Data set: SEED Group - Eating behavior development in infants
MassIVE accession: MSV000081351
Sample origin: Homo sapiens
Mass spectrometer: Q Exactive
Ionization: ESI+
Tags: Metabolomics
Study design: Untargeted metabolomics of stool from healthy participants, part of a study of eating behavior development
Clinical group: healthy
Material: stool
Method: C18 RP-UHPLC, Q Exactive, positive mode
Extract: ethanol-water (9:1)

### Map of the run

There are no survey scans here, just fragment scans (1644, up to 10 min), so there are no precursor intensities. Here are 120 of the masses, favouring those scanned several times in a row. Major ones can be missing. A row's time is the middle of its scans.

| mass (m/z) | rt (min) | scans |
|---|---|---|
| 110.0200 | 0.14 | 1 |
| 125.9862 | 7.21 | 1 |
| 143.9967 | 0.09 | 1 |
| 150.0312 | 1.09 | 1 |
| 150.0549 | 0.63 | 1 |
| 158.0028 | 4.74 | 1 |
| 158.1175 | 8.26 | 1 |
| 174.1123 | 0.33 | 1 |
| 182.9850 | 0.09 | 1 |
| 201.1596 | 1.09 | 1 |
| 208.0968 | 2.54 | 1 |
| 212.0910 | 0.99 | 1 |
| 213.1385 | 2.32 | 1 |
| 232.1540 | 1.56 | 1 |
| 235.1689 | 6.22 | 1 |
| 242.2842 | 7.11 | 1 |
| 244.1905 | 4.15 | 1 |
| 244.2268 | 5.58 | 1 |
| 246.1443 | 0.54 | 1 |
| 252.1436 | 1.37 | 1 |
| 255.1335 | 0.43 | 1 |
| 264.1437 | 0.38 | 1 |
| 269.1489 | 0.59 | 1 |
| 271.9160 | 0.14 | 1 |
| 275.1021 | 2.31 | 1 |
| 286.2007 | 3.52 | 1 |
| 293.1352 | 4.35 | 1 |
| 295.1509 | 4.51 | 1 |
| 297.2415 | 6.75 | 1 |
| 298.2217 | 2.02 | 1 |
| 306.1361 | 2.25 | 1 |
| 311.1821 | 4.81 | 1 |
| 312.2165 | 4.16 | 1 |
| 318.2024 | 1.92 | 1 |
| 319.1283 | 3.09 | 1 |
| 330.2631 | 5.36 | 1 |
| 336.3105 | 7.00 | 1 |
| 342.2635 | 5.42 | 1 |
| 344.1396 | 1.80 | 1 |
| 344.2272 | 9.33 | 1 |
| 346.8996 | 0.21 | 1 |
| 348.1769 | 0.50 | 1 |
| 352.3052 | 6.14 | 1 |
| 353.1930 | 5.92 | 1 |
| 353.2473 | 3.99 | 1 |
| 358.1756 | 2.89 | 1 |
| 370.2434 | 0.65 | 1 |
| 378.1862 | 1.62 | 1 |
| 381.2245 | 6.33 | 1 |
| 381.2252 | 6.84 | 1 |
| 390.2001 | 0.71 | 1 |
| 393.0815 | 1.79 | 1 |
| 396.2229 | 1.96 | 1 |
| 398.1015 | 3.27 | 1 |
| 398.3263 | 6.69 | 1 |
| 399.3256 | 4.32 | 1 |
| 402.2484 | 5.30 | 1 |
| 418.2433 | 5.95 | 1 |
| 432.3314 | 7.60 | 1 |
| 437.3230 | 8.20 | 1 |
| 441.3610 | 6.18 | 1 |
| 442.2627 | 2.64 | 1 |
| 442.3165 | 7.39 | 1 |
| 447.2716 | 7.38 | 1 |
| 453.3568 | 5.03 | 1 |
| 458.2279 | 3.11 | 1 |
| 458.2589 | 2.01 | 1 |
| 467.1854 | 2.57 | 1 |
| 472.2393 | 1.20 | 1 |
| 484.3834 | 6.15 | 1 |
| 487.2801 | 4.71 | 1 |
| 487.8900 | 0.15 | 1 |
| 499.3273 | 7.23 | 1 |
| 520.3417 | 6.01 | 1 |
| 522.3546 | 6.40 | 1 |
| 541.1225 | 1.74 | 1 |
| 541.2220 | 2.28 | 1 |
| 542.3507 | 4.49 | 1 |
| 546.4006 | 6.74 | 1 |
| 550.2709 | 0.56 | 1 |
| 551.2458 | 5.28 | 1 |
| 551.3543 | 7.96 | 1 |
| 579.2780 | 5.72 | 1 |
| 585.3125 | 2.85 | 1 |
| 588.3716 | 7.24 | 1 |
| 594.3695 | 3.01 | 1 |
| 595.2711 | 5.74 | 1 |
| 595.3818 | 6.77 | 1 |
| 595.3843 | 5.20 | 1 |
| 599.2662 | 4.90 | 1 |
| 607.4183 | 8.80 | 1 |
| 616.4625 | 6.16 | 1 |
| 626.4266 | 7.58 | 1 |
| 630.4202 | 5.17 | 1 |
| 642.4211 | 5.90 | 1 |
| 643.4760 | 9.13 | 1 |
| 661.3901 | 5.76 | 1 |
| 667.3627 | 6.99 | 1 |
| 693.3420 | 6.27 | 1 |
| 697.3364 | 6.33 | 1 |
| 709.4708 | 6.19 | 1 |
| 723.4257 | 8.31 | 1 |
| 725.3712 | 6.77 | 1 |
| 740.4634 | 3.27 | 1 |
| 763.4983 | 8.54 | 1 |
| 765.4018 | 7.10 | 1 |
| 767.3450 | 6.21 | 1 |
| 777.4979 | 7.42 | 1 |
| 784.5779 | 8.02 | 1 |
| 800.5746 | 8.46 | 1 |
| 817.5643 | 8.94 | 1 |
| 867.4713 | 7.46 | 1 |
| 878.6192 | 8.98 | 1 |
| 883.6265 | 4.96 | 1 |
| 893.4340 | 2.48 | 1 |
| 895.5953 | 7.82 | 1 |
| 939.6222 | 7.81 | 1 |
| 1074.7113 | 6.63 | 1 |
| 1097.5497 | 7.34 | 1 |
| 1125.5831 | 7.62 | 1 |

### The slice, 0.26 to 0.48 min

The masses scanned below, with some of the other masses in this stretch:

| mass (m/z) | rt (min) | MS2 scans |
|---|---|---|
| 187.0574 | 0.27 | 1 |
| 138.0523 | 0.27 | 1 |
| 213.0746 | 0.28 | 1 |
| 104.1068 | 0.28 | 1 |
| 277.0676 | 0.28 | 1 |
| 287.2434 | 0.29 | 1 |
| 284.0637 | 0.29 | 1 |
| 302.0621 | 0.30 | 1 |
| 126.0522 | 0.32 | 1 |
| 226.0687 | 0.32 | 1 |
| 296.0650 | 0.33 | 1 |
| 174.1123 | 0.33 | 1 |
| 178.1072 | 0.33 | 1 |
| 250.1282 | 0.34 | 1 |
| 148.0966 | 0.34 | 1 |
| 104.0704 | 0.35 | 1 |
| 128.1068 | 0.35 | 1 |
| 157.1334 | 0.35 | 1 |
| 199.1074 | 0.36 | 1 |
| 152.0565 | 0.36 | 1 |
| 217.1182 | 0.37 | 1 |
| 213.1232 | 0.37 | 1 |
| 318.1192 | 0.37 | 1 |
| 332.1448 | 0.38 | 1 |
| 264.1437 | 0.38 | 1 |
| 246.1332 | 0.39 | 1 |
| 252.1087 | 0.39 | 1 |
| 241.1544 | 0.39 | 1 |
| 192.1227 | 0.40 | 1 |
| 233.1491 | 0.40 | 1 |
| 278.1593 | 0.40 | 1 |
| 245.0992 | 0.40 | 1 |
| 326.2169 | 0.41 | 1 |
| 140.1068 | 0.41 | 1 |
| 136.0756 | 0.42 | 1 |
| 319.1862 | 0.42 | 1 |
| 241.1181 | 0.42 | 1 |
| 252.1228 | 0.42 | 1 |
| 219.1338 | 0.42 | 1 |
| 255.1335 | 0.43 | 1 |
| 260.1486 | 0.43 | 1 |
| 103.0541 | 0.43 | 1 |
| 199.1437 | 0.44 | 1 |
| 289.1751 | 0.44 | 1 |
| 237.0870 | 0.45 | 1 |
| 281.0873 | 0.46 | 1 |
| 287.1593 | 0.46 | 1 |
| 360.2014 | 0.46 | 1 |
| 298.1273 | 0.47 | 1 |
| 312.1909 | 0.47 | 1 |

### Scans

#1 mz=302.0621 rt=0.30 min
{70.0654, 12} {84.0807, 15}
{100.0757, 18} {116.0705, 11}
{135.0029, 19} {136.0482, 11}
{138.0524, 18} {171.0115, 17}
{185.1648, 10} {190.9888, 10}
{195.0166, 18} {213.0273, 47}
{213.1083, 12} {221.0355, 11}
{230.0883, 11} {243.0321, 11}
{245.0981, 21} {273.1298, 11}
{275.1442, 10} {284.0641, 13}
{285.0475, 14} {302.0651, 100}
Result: Fragments with one fitting formula: 116.0705 C5H10NO2+, 100.0757 C5H10NO+, 84.0807 C5H10N+, 70.0654 C4H8N+. No confident formula. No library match.

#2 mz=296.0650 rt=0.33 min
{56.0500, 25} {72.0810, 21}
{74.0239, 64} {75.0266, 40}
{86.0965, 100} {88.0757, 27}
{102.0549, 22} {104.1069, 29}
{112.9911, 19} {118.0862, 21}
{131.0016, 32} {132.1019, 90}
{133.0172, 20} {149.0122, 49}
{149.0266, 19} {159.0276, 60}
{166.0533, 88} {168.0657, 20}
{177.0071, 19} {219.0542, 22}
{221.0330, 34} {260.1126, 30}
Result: [M+K]+ of C8H20NO6P, probably Glycero-3-phosphocholine, C[N+](C)(C)CCOP(=O)([O-])OCC(O)CO. This scan alone may not settle the call. (p = 0.78).
Possible structures for C8H20NO6P [M+K]+ (probability): Glycero-3-phosphocholine, C[N+](C)(C)CCOP(=O)([O-])OCC(O)CO, p=78%; other, p=22%
Fragment ions: 221.0330 C6H15KO4P+ loss of C2H5NO2; 219.0542 C7H17KO3P+ loss of CH3NO3; 177.0071 C4H11KO3P+ loss of C4H9NO3; 168.0657 C8H10NO3+; 132.1019 C6H14NO2+ loss of C2H6KO4P; 118.0862 C5H12NO2+ loss of C3H8KO4P; 104.1069 C5H14NO+ choline; 102.0549 C4H8NO2+; 88.0757 C4H10NO+; 86.0965 C5H12N+; 74.0239 C2H4NO2+; 72.0810 C4H10N+; 56.0500 C3H6N+

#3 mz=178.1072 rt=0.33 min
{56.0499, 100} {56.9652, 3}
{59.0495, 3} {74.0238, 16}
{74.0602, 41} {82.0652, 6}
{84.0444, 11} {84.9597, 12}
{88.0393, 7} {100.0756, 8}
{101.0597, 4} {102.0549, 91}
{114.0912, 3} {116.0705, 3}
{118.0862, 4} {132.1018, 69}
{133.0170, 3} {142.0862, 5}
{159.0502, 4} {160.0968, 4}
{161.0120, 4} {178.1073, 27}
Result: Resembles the [M+H]+ spectrum of threonine (CC(O)C(N)C(=O)O, m/z 120.0655); the precursor differs by +C3H6O. (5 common, 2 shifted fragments) Ion C7H16NO4+, neutral C7H15NO4. The formula is firmer than the structure.
Fragment ions: 178.1073 precursor; 160.0968 C7H14NO3+ loss of H2O; 142.0862 C7H12NO2+ loss of 2 H2O; 132.1018 C6H14NO2+ loss of CH2O2; 116.0705 C5H10NO2+ loss of C2H6O2; 114.0912 C6H12NO+ loss of CH2O2 + H2O; 102.0549 C4H8NO2+ loss of C3H8O2; 84.0444 C4H6NO+; 74.0602 C3H8NO+ loss of C4H8O3; 74.0238 C2H4NO2+ loss of C5H12O2; 56.0499 C3H6N+ loss of C4H10O4

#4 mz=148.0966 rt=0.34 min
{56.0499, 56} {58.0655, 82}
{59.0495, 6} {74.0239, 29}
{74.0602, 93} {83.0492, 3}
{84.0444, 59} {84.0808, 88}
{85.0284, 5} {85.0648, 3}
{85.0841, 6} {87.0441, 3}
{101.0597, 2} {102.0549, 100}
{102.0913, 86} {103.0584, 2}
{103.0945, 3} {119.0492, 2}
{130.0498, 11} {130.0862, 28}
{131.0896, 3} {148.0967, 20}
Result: Ion formula C6H14NO3+; adduct and structure open. (p = 1.00). Class: Carboxylic acids and derivatives.
Fragment ions: 148.0967 precursor; 130.0862 C6H12NO2+ loss of H2O; 102.0913 C5H12NO+ loss of CH2O2; 102.0549 C4H8NO2+ loss of C2H6O; 85.0284 C4H5O2+; 84.0808 C5H10N+ loss of CH2O2 + H2O; 84.0444 C4H6NO+; 74.0602 C3H8NO+ loss of C3H6O2; 74.0239 C2H4NO2+ loss of C4H10O; 59.0495 C3H7O+ loss of C3H7NO2; 58.0655 C3H8N+ loss of C3H6O3; 56.0499 C3H6N+ loss of C3H8O3

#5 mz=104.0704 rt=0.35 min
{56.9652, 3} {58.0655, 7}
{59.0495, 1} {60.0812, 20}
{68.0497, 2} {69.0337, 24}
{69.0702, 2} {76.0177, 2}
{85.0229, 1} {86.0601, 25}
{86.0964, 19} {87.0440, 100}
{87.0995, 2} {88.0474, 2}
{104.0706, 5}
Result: Ion formula C4H10NO2+; adduct and structure open. (p = 0.92).
Fragment ions: 104.0706 precursor; 87.0440 C4H7O2+ loss of NH3; 86.0601 C4H8NO+ loss of H2O; 69.0337 C4H5O+ loss of H2O + NH3; 60.0812 C3H10N+ loss of CO2; 58.0655 C3H8N+ loss of CH2O2

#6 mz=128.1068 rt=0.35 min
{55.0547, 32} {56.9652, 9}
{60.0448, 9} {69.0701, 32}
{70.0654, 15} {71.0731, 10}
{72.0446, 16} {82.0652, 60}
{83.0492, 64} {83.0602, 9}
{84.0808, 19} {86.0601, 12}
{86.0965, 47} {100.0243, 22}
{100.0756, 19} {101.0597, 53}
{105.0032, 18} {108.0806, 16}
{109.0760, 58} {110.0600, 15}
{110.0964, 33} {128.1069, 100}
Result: Ion formula C7H14NO+; adduct and structure open. (p = 0.99).
Fragment ions: 128.1069 precursor; 110.0964 C7H12N+ loss of H2O; 100.0756 C5H10NO+ loss of C2H4; 86.0965 C5H12N+ loss of C2H2O; 86.0601 C4H8NO+ loss of C3H6; 84.0808 C5H10N+ loss of C2H4O; 83.0492 C5H7O+ loss of C2H7N; 82.0652 C5H8N+ loss of C2H6O; 72.0446 C3H6NO+ loss of C4H8; 70.0654 C4H8N+ loss of C3H6O; 69.0701 C5H9+ loss of C2H5NO; 60.0448 C2H6NO+ loss of C5H8; 55.0547 C4H7+ loss of C3H7NO

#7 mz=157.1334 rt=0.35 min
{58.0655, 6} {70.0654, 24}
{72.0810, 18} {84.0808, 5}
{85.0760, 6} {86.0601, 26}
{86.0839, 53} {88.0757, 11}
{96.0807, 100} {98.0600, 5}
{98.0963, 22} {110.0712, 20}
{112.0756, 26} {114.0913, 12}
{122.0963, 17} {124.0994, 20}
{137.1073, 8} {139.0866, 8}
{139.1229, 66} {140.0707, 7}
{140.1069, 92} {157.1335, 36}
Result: C8H17N2O+; most likely C8H16N2O as [M+H]+. No structure assigned. (p = 0.78).
Fragment ions: 157.1335 precursor; 140.1069 C8H14NO+ loss of NH3; 139.1229 C8H15N2+ loss of H2O; 122.0963 C8H12N+ loss of H2O + NH3; 114.0913 C6H12NO+ loss of C2H5N; 112.0756 C6H10NO+ loss of C2H7N; 98.0963 C6H12N+ loss of C2H5NO; 98.0600 C5H8NO+ loss of C3H9N; 96.0807 C6H10N+ loss of C2H7NO; 88.0757 C4H10NO+ loss of C4H7N; 86.0601 C4H8NO+ loss of C4H9N; 85.0760 C4H9N2+ loss of C4H8O; 84.0808 C5H10N+ loss of C3H7NO; 72.0810 C4H10N+ loss of C4H7NO; 70.0654 C4H8N+ loss of C4H9NO; 58.0655 C3H8N+ loss of C5H9NO

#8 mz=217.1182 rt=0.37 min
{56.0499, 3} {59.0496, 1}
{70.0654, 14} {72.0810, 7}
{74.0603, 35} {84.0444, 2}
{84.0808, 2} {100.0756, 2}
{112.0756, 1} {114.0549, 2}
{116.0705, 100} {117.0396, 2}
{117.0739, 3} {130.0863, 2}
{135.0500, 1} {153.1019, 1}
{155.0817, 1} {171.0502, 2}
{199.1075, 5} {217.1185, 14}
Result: Putatively H-thr-pro-oh (C9H16N2O4, [M+H]+): CC(O)C(N)C(=O)N1CCCC1C(=O)O. Belongs to Organic acids and derivatives / Carboxylic acids and derivatives.
Fragment ions: 217.1185 precursor; 199.1075 C9H15N2O3+ loss of H2O; 155.0817 C7H11N2O2+ loss of C2H6O2; 153.1019 C8H13N2O+ loss of CH2O2 + H2O; 130.0863 C6H12NO2+ loss of C3H5NO2; 116.0705 C5H10NO2+ loss of C4H7NO2; 114.0549 C5H8NO2+ loss of C4H9NO2; 100.0756 C5H10NO+ loss of C4H7NO3; 84.0808 C5H10N+ loss of C4H7NO4; 84.0444 C4H6NO+ loss of C5H11NO3; 74.0603 C3H8NO+ loss of C6H9NO3; 72.0810 C4H10N+ loss of C5H7NO4; 70.0654 C4H8N+ pyrrolinium (proline/pyrrolidine immonium); 56.0499 C3H6N+ loss of C6H11NO4

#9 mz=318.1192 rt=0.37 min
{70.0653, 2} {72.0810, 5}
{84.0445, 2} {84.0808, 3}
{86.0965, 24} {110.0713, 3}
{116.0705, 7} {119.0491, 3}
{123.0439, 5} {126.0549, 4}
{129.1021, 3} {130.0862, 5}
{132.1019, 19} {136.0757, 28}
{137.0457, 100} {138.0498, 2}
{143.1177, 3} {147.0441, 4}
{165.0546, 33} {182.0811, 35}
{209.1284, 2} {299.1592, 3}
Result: Fragments with one fitting formula: 137.0457 C5H5N4O+, 136.0757 C8H10NO+, 132.1019 C6H14NO2+, 123.0439 C7H7O2+, 116.0705 C5H10NO2+, 86.0965 C5H12N+, 72.0810 C4H10N+. Formula candidates: C14H16N5O4+ 0.44; C14H24NO3S2+ 0.24. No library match.

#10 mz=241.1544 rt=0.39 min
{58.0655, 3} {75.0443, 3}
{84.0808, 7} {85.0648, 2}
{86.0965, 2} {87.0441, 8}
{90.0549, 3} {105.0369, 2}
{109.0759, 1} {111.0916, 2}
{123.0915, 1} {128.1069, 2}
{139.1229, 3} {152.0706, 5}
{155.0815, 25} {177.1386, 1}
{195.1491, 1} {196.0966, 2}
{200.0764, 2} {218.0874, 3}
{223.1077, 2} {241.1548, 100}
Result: Ion formula C12H21N2O3+; adduct and structure open. (p = 0.98).
Fragment ions: 241.1548 precursor; 196.0966 C10H14NO3+ loss of C2H7N; 195.1491 C11H19N2O+ loss of CH2O2; 177.1386 C11H17N2+ loss of CH2O2 + H2O; 155.0815 C7H11N2O2+ loss of C5H10O; 152.0706 C8H10NO2+ loss of C4H11NO; 139.1229 C8H15N2+ loss of C4H6O3; 128.1069 C7H14NO+ loss of C5H7NO2; 111.0916 C6H11N2+ loss of C6H10O3; 109.0759 C6H9N2+ loss of C6H12O3; 90.0549 C3H8NO2+ loss of C9H13NO; 87.0441 C4H7O2+ loss of C8H14N2O; 86.0965 C5H12N+ loss of C7H9NO3; 85.0648 C5H9O+ loss of C7H12N2O2; 84.0808 C5H10N+ loss of C7H11NO3; 75.0443 C3H7O2+ loss of C9H14N2O; 58.0655 C3H8N+ loss of C9H13NO3

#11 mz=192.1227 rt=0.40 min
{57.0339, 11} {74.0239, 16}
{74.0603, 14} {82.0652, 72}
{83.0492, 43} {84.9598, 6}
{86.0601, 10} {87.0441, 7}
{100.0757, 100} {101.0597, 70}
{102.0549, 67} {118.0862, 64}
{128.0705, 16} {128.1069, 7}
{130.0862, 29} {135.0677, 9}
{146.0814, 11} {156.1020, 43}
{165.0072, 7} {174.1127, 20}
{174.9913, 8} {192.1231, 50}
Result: Ion formula C8H18NO4+; adduct and structure open. (p = 1.00). Class: Carboxylic acids and derivatives.
Fragment ions: 192.1231 precursor; 174.1127 C8H16NO3+ loss of H2O; 156.1020 C8H14NO2+ loss of 2 H2O; 146.0814 C6H12NO3+ loss of C2H6O; 130.0862 C6H12NO2+ loss of C2H6O2; 128.1069 C7H14NO+ loss of CH2O2 + H2O; 128.0705 C6H10NO2+; 118.0862 C5H12NO2+ loss of C3H6O2; 102.0549 C4H8NO2+ loss of C4H10O2; 101.0597 C5H9O2+ loss of C3H9NO2; 100.0757 C5H10NO+ loss of C3H8O3; 87.0441 C4H7O2+ loss of C4H11NO2; 86.0601 C4H8NO+ loss of C4H10O3; 83.0492 C5H7O+; 82.0652 C5H8N+; 74.0603 C3H8NO+ loss of C5H10O3; 74.0239 C2H4NO2+ loss of C6H14O2; 57.0339 C3H5O+ loss of C5H13NO3

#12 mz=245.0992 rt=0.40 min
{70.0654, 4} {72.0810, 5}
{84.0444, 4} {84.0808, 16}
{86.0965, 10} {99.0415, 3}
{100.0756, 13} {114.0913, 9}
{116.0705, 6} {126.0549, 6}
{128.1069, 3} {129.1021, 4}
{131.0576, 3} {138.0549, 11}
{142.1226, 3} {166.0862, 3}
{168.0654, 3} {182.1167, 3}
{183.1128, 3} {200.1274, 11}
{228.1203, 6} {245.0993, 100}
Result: Neutral losses: C6H10O4 to 99.0415. Fragments with one fitting formula: 168.0654 C8H10NO3+, 138.0549 C7H8NO2+, 129.1021 C6H13N2O+, 126.0549 C6H8NO2+, 116.0705 C5H10NO2+, 114.0913 C6H12NO+, 100.0756 C5H10NO+, 86.0965 C5H12N+, 84.0808 C5H10N+, 84.0444 C4H6NO+, 72.0810 C4H10N+, 70.0654 C4H8N+. No confident formula. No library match.

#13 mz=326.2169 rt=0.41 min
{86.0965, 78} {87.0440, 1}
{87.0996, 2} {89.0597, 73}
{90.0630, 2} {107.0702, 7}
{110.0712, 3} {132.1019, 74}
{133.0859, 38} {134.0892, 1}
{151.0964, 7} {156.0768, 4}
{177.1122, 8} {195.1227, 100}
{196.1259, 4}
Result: Tentative composition C14H32NO7+. This ion alone may not settle the call. (p = 0.89).
Fragment ions: 195.1227 C8H19O5+ loss of C6H13NO2; 177.1122 C8H17O4+ loss of C6H15NO3; 151.0964 C6H15O4+ loss of C8H17NO3; 132.1019 C6H14NO2+ loss of C8H18O5; 107.0702 C4H11O3+; 89.0597 C4H9O2+; 86.0965 C5H12N+

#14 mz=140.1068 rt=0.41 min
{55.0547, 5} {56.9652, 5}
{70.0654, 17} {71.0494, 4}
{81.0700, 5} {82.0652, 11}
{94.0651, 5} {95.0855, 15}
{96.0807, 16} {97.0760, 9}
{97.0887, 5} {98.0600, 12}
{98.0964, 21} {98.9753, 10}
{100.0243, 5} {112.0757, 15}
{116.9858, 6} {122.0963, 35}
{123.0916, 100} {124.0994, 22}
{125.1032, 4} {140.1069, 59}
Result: Appears at about the same time as scan 7, and together they fit one molecule, C8H16N2O, as [M+H]+ there and [M+H-NH3]+ here. So this ion is probably C8H14NO+.
Fragment ions: 140.1069 precursor; 122.0963 C8H12N+ loss of H2O; 112.0757 C6H10NO+ loss of C2H4; 98.0964 C6H12N+ loss of C2H2O; 98.0600 C5H8NO+ loss of C3H6; 96.0807 C6H10N+ loss of C2H4O; 95.0855 C7H11+ loss of CH3NO; 94.0651 C6H8N+ loss of C2H6O; 82.0652 C5H8N+ loss of C3H6O; 81.0700 C6H9+ loss of C2H5NO; 71.0494 C4H7O+ loss of C4H7N; 70.0654 C4H8N+ loss of C4H6O; 55.0547 C4H7+ loss of C4H7NO

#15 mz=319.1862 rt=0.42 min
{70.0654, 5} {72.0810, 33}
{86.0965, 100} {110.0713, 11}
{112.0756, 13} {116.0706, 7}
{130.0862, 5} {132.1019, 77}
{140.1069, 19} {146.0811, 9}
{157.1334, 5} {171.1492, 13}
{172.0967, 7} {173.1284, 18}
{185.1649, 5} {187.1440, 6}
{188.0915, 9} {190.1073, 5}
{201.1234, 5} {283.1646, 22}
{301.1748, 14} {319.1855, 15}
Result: C14H27N2O6+; most likely C14H26N2O6 as [M+H]+. No structure assigned. (p = 0.82).
Fragment ions: 319.1855 precursor; 301.1748 C14H25N2O5+ loss of H2O; 283.1646 C14H23N2O4+ loss of 2 H2O; 201.1234 C9H17N2O3+ loss of C5H10O3; 190.1073 C8H16NO4+ loss of C6H11NO2; 188.0915 C8H14NO4+ loss of C6H13NO2; 187.1440 C9H19N2O2+ loss of C5H8O4; 185.1649 C10H21N2O+ loss of C4H6O5; 173.1284 C8H17N2O2+ loss of C6H10O4; 172.0967 C8H14NO3+ loss of C6H13NO3; 171.1492 C9H19N2O+ loss of C5H8O5; 157.1334 C8H17N2O+ loss of C6H10O5; 146.0811 C6H12NO3+ loss of C8H15NO3; 140.1069 C8H14NO+ loss of C6H13NO5; 132.1019 C6H14NO2+ loss of C8H13NO4; 130.0862 C6H12NO2+ loss of C8H15NO4; 116.0706 C5H10NO2+; 112.0756 C6H10NO+; 86.0965 C5H12N+; 72.0810 C4H10N+; 70.0654 C4H8N+

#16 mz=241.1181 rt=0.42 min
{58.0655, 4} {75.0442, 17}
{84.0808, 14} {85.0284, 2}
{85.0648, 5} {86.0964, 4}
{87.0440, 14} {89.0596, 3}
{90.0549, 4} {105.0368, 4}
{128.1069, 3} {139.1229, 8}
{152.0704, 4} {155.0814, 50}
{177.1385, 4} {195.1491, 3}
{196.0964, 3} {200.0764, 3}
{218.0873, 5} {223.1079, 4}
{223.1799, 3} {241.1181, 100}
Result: Ion formula C11H17N2O4+; adduct and structure open. (p = 0.99).
Fragment ions: 241.1181 precursor; 223.1079 C11H15N2O3+ loss of H2O; 196.0964 C10H14NO3+ loss of CH3NO; 155.0814 C7H11N2O2+ loss of C4H6O2; 152.0704 C8H10NO2+ loss of C3H7NO2; 139.1229 C8H15N2+ loss of C3H2O4; 128.1069 C7H14NO+ loss of C4H3NO3; 90.0549 C3H8NO2+ loss of C8H9NO2; 89.0596 C4H9O2+ loss of C7H8N2O2; 87.0440 C4H7O2+ loss of C7H10N2O2; 86.0964 C5H12N+ loss of C6H5NO4; 85.0648 C5H9O+ loss of C6H8N2O3; 85.0284 C4H5O2+ loss of C7H12N2O2; 84.0808 C5H10N+ loss of C6H7NO4; 75.0442 C3H7O2+ loss of C8H10N2O2; 58.0655 C3H8N+ loss of C8H9NO4

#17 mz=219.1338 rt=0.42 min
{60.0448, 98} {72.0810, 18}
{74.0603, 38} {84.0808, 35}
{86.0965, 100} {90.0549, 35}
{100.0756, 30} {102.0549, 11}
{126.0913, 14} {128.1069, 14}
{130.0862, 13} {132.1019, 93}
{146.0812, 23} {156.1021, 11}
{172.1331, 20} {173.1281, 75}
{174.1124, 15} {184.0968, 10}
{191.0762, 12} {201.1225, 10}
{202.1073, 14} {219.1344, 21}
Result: [M+H]+ of C9H18N2O4; a weak lead is Serylleucine, CC(C)CC(NC(=O)C(N)CO)C(=O)O or something close to it. (p = 0.61). Class: Carboxylic acids and derivatives.
Possible structures for C9H18N2O4 [M+H]+ (probability): Serylleucine, CC(C)CC(NC(=O)C(N)CO)C(=O)O, p=19%; Ser-Ile, CCC(C)C(NC(=O)C(N)CO)C(=O)O, p=19%; other, p=62%
Fragment ions: 219.1344 precursor; 202.1073 C9H16NO4+ loss of NH3; 201.1225 C9H17N2O3+ loss of H2O; 184.0968 C9H14NO3+ loss of H2O + NH3; 174.1124 C8H16NO3+ loss of CH3NO; 173.1281 C8H17N2O2+ loss of CH2O2; 156.1021 C8H14NO2+ loss of CH5NO2; 146.0812 C6H12NO3+ loss of C3H7NO; 132.1019 C6H14NO2+ loss of C3H5NO2; 130.0862 C6H12NO2+ loss of C3H7NO2; 128.1069 C7H14NO+ loss of C2H5NO3; 126.0913 C7H12NO+ loss of C2H7NO3; 102.0549 C4H8NO2+ loss of C5H11NO2; 100.0756 C5H10NO+ loss of C4H9NO3; 90.0549 C3H8NO2+ loss of C6H11NO2; 86.0965 C5H12N+ loss of C4H7NO4; 84.0808 C5H10N+ loss of C4H9NO4; 74.0603 C3H8NO+ loss of C6H11NO3; 72.0810 C4H10N+ loss of C5H9NO4; 60.0448 C2H6NO+ loss of C7H13NO3

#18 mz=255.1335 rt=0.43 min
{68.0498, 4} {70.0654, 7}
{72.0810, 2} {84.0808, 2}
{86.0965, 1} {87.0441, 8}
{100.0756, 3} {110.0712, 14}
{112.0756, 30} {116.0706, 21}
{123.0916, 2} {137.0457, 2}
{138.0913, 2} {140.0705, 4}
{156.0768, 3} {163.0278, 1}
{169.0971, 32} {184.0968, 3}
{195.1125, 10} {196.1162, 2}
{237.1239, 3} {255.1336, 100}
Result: C12H19N2O4+; most likely C12H18N2O4 as [M+H]+. No structure assigned. (p = 0.80). Class: Carboxylic acids and derivatives.
Fragment ions: 255.1336 precursor; 237.1239 C12H17N2O3+ loss of H2O; 195.1125 C10H15N2O2+ loss of C2H4O2; 184.0968 C9H14NO3+ loss of C3H5NO; 169.0971 C8H13N2O2+ loss of C4H6O2; 140.0705 C7H10NO2+ loss of C5H9NO2; 138.0913 C8H12NO+ loss of C4H7NO3; 123.0916 C7H11N2+ loss of C5H8O4; 116.0706 C5H10NO2+ loss of C7H9NO2; 112.0756 C6H10NO+ loss of C6H9NO3; 100.0756 C5H10NO+ loss of C7H9NO3; 87.0441 C4H7O2+ loss of C8H12N2O2; 86.0965 C5H12N+ loss of C7H7NO4; 84.0808 C5H10N+ loss of C7H9NO4; 72.0810 C4H10N+ loss of C8H9NO4; 70.0654 C4H8N+ loss of C8H11NO4; 68.0498 C4H6N+ loss of C8H13NO4

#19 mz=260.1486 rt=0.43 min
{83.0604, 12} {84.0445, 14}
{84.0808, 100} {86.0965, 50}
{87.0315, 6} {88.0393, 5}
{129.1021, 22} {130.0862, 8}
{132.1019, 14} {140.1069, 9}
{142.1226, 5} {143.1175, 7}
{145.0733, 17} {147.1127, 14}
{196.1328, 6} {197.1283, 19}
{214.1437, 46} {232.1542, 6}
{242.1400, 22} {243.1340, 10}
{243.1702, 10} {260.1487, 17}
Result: Tentative composition C12H22NO5+. (p = 0.74).
Fragment ions: 260.1487 precursor; 232.1542 C11H22NO4+ loss of CO; 214.1437 C11H20NO3+ loss of CH2O2; 196.1328 C11H18NO2+ loss of CH2O2 + H2O; 142.1226 C8H16NO+ loss of C4H6O4; 140.1069 C8H14NO+ loss of C4H8O4; 132.1019 C6H14NO2+ loss of C6H8O3; 130.0862 C6H12NO2+ loss of C6H10O3; 88.0393 C3H6NO2+ loss of C9H16O3; 86.0965 C5H12N+ loss of C7H10O5; 84.0808 C5H10N+ loss of C7H12O5; 84.0445 C4H6NO+ loss of C8H16O4

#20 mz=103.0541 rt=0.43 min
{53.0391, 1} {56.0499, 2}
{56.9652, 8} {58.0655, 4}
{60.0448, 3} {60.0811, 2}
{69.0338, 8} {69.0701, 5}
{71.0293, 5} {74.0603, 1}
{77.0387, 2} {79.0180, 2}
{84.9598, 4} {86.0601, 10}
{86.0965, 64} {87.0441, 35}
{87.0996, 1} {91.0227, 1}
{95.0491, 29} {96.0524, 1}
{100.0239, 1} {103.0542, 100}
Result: No confident formula. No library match.

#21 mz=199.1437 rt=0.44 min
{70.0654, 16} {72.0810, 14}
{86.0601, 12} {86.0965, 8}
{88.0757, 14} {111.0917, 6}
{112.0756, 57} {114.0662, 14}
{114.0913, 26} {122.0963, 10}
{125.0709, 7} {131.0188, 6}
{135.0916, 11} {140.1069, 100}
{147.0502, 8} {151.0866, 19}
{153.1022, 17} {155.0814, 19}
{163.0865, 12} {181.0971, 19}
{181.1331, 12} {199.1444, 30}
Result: C10H19N2O2+; most likely C10H18N2O2 as [M+H]+. No structure assigned. (p = 0.87).
Fragment ions: 199.1444 precursor; 181.1331 C10H17N2O+ loss of H2O; 155.0814 C7H11N2O2+ loss of C3H8; 153.1022 C8H13N2O+ loss of C2H6O; 151.0866 C8H11N2O+; 140.1069 C8H14NO+ loss of C2H5NO; 135.0916 C8H11N2+; 125.0709 C6H9N2O+ loss of C4H10O; 122.0963 C8H12N+ loss of C2H7NO2; 114.0913 C6H12NO+ loss of C4H7NO; 112.0756 C6H10NO+ loss of C4H9NO; 111.0917 C6H11N2+ loss of C4H8O2; 88.0757 C4H10NO+ loss of C6H9NO; 86.0965 C5H12N+ loss of C5H7NO2; 86.0601 C4H8NO+ loss of C6H11NO; 72.0810 C4H10N+ loss of C6H9NO2; 70.0654 C4H8N+ loss of C6H11NO2

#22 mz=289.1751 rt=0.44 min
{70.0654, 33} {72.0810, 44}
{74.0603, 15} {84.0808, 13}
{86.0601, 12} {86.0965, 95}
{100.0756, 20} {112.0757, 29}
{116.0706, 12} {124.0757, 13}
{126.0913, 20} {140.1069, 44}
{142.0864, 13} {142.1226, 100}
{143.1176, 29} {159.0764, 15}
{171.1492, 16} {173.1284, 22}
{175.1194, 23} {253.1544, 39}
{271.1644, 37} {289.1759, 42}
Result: C13H25N2O5+; most likely C13H24N2O5 as [M+H]+. No structure assigned. This scan alone may not settle the call. (p = 0.73).
Fragment ions: 289.1759 precursor; 271.1644 C13H23N2O4+ loss of H2O; 253.1544 C13H21N2O3+ loss of 2 H2O; 173.1284 C8H17N2O2+ loss of C5H8O3; 171.1492 C9H19N2O+ loss of C4H6O4; 159.0764 C6H11N2O3+ loss of C7H14O2; 143.1176 C7H15N2O+ loss of C6H10O4; 142.1226 C8H16NO+ loss of C5H9NO4; 142.0864 C7H12NO2+ loss of C6H13NO3; 140.1069 C8H14NO+ loss of C5H11NO4; 126.0913 C7H12NO+ loss of C6H13NO4; 124.0757 C7H10NO+ loss of C6H15NO4; 116.0706 C5H10NO2+ loss of C8H15NO3; 112.0757 C6H10NO+ loss of C7H15NO4; 100.0756 C5H10NO+ loss of C8H15NO4; 86.0965 C5H12N+; 86.0601 C4H8NO+; 84.0808 C5H10N+; 74.0603 C3H8NO+; 72.0810 C4H10N+; 70.0654 C4H8N+

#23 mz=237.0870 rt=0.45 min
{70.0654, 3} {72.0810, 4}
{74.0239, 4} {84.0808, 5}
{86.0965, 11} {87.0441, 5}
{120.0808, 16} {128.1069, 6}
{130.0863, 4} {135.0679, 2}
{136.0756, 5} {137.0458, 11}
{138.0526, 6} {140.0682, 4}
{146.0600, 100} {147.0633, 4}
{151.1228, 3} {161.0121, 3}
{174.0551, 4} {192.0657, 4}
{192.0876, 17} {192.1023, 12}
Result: Tentative composition C11H13N2O4+. (p = 0.89).
Possible structures (probability): 3-(5-hydroxy-1H-indol-3-yl)-2-oxopropanoic acid, O=C(O)C(=O)Cc1c[nH]c2ccc(O)cc12 as [M+NH4]+, p=19%; Formylkynurenine, NC(CC(=O)c1ccccc1NC=O)C(=O)O as [M+H]+, p=8%; other, p=73%
Fragment ions: 146.0600 C9H8NO+ loss of C2H5NO3; 136.0756 C8H10NO+ loss of C3H3NO3; 120.0808 C8H10N+ loss of C3H3NO4; 87.0441 C4H7O2+ loss of C7H6N2O2; 84.0808 C5H10N+ loss of C6H3NO4; 74.0239 C2H4NO2+ loss of C9H9NO2

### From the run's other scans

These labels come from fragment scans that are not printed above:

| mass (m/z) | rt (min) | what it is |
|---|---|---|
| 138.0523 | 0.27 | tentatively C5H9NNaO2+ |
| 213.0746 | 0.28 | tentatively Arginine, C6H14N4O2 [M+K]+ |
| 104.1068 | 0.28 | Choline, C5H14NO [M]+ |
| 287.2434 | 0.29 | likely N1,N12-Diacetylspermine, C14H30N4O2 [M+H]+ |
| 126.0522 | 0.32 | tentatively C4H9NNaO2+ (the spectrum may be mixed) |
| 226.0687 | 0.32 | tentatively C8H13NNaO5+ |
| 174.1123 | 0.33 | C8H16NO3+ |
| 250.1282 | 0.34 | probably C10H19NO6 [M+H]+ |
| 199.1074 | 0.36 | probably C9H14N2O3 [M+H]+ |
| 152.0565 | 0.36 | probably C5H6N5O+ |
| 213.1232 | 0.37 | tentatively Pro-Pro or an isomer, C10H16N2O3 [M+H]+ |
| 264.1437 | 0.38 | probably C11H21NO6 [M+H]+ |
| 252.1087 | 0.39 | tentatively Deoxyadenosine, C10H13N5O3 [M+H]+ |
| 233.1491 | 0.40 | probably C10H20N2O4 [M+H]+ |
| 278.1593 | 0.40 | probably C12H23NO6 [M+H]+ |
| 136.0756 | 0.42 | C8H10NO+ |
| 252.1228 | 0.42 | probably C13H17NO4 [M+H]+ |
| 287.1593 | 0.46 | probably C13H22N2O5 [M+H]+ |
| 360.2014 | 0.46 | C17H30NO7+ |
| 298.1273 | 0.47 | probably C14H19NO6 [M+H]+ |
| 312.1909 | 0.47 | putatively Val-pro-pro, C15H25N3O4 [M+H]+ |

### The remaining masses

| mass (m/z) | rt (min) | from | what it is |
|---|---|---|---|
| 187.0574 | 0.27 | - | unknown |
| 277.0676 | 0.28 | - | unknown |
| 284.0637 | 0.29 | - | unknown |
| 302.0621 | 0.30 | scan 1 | unknown |
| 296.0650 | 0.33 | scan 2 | likely Glycero-3-phosphocholine, C8H20NO6P [M+K]+ |
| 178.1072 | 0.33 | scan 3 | probably C7H15NO4 [M+H]+ |
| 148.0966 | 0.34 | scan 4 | C6H14NO3+ |
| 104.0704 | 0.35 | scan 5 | C4H10NO2+ |
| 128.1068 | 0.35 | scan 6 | C7H14NO+ |
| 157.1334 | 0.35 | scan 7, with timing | probably [M+NH4]+ of the molecule that gives 140.1068 (C8H13NO) |
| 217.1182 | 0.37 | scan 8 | putatively H-thr-pro-oh, C9H16N2O4 [M+H]+ |
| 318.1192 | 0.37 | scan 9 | unknown |
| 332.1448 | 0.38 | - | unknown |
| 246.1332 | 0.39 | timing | probably [M+H-H2O]+ of the molecule that gives 264.1437 (C11H21NO6) |
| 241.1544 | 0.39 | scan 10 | C12H21N2O3+ |
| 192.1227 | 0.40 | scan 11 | C8H18NO4+ |
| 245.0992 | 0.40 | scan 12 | unknown |
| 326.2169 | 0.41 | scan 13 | tentatively C14H32NO7+ |
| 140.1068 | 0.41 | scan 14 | probably C8H13NO [M+H]+ |
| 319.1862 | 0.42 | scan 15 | probably C14H26N2O6 [M+H]+ |
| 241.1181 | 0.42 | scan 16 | C11H17N2O4+ |
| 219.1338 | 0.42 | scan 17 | tentatively Serylleucine or an isomer, C9H18N2O4 [M+H]+ |
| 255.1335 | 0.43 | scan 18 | probably C12H18N2O4 [M+H]+ |
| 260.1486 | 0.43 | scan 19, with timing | probably [M+H-H2O]+ of the molecule that gives 278.1593 (C12H23NO6) |
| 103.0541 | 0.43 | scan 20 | unknown |
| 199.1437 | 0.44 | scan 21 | probably C10H18N2O2 [M+H]+ |
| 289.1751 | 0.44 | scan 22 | probably C13H24N2O5 [M+H]+ |
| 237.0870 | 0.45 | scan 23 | tentatively C11H13N2O4+ |
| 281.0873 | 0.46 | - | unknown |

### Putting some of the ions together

- At 0.38 min, 2 masses probably come from one molecule, C11H21NO6: 264.1437 [M+H]+ and 246.1332 [M+H-H2O]+.
- At 0.40 min, 2 masses probably come from one molecule, C12H23NO6: 278.1593 [M+H]+ and 260.1486 [M+H-H2O]+.
- At 0.41 min, 2 masses probably come from one molecule, C8H13NO: 140.1068 [M+H]+ and 157.1334 [M+NH4]+.